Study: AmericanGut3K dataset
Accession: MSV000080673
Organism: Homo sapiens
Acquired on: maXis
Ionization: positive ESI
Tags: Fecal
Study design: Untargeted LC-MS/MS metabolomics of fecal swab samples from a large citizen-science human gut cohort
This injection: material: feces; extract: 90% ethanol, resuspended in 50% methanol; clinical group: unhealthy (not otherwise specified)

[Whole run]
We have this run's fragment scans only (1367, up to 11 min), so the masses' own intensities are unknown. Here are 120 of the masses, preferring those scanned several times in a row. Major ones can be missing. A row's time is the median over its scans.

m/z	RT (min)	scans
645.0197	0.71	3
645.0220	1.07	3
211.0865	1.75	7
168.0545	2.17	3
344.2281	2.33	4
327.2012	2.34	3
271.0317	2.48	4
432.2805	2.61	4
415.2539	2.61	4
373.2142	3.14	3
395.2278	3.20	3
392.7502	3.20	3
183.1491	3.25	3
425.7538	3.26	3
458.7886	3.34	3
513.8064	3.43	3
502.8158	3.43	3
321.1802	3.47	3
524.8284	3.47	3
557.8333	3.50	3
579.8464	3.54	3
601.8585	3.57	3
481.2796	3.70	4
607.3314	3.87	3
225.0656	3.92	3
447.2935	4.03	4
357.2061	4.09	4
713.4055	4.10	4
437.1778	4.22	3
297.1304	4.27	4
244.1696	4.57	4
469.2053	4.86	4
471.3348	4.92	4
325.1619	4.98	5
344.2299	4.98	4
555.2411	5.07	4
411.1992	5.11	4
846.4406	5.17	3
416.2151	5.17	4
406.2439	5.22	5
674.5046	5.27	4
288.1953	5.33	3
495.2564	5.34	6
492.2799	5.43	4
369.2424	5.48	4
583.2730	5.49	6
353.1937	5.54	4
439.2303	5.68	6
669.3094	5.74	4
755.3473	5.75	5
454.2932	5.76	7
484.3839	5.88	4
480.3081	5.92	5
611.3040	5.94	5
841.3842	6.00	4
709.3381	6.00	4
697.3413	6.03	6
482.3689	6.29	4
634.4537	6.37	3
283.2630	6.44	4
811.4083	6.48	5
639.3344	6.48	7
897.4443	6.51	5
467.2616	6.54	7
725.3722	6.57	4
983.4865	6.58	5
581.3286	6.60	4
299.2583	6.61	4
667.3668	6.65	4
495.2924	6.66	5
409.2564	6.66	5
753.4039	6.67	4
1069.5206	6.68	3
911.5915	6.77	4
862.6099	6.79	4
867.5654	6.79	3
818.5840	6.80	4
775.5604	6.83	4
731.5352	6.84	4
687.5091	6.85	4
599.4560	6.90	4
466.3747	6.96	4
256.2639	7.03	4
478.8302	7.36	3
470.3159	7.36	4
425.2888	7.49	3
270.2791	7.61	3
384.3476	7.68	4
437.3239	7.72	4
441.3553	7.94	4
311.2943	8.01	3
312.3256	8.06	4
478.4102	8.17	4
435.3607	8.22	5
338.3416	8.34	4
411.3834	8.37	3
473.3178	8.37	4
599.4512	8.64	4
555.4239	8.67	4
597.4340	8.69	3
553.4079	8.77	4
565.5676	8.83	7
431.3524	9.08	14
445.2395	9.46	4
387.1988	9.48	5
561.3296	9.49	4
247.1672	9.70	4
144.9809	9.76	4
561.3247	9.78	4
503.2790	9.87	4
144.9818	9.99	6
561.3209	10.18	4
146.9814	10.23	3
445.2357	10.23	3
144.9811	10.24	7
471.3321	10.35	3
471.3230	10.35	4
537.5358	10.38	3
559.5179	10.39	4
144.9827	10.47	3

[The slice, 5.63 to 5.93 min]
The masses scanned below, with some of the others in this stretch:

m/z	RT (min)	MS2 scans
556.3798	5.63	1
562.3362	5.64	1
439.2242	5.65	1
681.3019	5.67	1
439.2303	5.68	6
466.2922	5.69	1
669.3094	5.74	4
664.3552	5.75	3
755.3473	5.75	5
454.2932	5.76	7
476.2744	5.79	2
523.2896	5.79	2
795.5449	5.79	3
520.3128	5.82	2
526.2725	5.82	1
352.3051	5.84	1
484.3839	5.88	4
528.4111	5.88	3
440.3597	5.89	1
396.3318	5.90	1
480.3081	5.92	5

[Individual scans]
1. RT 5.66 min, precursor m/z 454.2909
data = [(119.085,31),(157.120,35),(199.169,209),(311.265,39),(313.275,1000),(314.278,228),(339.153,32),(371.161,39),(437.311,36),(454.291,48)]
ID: lysophosphatidylethanolamine; LPE 16:0; C21H44NO7P; [M+H]+. Branching and the place of the chain on the backbone are not determined.
Peak formulas, by exact mass: 454.291 = C21H45NO7P+ (precursor); 313.275 = C19H37O3+; 199.169 = C12H23O2+

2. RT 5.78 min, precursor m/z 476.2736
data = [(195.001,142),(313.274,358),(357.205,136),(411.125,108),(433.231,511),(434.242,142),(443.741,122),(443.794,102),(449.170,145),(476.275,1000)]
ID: Elutes with scan 1, and together they fit one molecule, C21H44NO7P, as [M+H]+ there and [M+Na]+ here. The ion is then C21H44NNaO7P+.

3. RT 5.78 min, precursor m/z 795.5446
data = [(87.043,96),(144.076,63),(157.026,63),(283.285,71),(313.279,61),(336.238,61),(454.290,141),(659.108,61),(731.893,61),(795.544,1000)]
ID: Best ion formula, uncertain: C39H80NaO14+. This ion alone may not settle the call.

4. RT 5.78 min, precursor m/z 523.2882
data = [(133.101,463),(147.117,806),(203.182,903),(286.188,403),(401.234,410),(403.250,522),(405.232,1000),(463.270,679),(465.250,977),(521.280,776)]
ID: By mass alone: 147.117 C11H15+, 133.101 C10H13+. Formula: undetermined. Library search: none.

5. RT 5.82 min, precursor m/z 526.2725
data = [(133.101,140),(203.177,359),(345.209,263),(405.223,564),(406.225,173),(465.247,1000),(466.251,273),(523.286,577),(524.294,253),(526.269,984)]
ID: By mass alone: 133.101 C10H13+. Formula: undetermined. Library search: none.

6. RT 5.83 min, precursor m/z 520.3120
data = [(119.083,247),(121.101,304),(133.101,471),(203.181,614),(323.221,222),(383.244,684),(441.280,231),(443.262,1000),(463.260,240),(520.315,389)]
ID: Ion formula C25H46NO10+; adduct and structure open. A better scan would help confirm this.

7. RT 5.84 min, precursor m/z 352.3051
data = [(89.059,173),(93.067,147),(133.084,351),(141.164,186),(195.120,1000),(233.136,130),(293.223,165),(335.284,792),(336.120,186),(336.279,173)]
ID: Likely formula C18H38O5 ([M+NH4]+, ion C18H42NO5+). Much of the strong signal is not assigned to this ion.

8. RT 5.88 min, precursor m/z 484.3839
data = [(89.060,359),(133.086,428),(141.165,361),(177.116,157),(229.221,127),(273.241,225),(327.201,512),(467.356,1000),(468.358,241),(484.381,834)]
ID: Best ion formula, uncertain: C24H54NO8+. A better scan would help confirm this. (p = 0.70).
Structure candidates for C24H50O8 [M+NH4]+, most likely first: CCCCCCCCCCOCCOCCOCCOCCOCCOCCOCCO: 0.24; something else: 0.76
Peak formulas, by exact mass: 484.381 = C24H54NO8+ (precursor); 467.356 = C24H51O8+ (loss of NH3); 327.201 = C14H31O8+; 133.086 = C6H13O3+; 89.060 = C4H9O2+

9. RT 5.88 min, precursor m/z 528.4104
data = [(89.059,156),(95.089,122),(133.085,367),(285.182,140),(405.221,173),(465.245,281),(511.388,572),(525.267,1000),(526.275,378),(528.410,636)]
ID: Best ion formula, uncertain: C26H58NO9+. A better scan would help confirm this. Much of the strong signal is not assigned to this ion.

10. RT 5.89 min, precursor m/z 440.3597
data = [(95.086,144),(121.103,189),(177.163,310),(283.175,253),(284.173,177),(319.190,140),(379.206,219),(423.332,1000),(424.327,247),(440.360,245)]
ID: Best ion formula, uncertain: C22H50NO7+. A better scan would help confirm this. (p = 0.74).
Peak formulas, by exact mass: 440.360 = C22H50NO7+ (precursor); 424.327 = C21H46NO7+ (loss of CH4); 423.332 = C22H47O7+ (loss of NH3); 283.175 = C12H27O7+; 177.163 = C13H21+; 95.086 = C7H11+

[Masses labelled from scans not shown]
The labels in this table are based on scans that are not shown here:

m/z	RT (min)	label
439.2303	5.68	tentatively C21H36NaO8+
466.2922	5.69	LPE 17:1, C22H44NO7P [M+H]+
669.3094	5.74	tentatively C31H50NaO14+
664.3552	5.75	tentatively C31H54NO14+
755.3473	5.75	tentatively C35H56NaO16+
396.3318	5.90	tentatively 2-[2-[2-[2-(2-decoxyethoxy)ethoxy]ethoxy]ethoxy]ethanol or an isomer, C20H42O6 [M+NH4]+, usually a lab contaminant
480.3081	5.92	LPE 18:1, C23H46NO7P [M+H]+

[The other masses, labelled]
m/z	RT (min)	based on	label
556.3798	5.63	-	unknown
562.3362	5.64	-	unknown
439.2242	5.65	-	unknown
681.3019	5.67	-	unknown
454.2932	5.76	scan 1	LPE 16:0, C21H44NO7P [M+H]+
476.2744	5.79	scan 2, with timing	probably [M+Na]+ of the molecule that gives 454.2932 (LPE 16:0)
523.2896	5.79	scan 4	unknown
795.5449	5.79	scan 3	tentatively C39H80NaO14+
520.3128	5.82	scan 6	probably C25H46NO10+
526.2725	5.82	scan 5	unknown
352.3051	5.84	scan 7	probably C18H38O5 [M+NH4]+ (the spectrum may be mixed), in a PEG-type series, so probably a contaminant
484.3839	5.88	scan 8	tentatively C24H54NO8+, in a PEG-type series, so probably a contaminant
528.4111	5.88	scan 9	tentatively C26H58NO9+ (the spectrum may be mixed), in a PEG-type series, so probably a contaminant
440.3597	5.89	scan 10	tentatively C22H50NO7+, in a PEG-type series, so probably a contaminant

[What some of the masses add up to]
- At 5.76 min, 2 masses probably come from one molecule, LPE 16:0 (C21H44NO7P): 454.2932 [M+H]+ and 476.2744 [M+Na]+.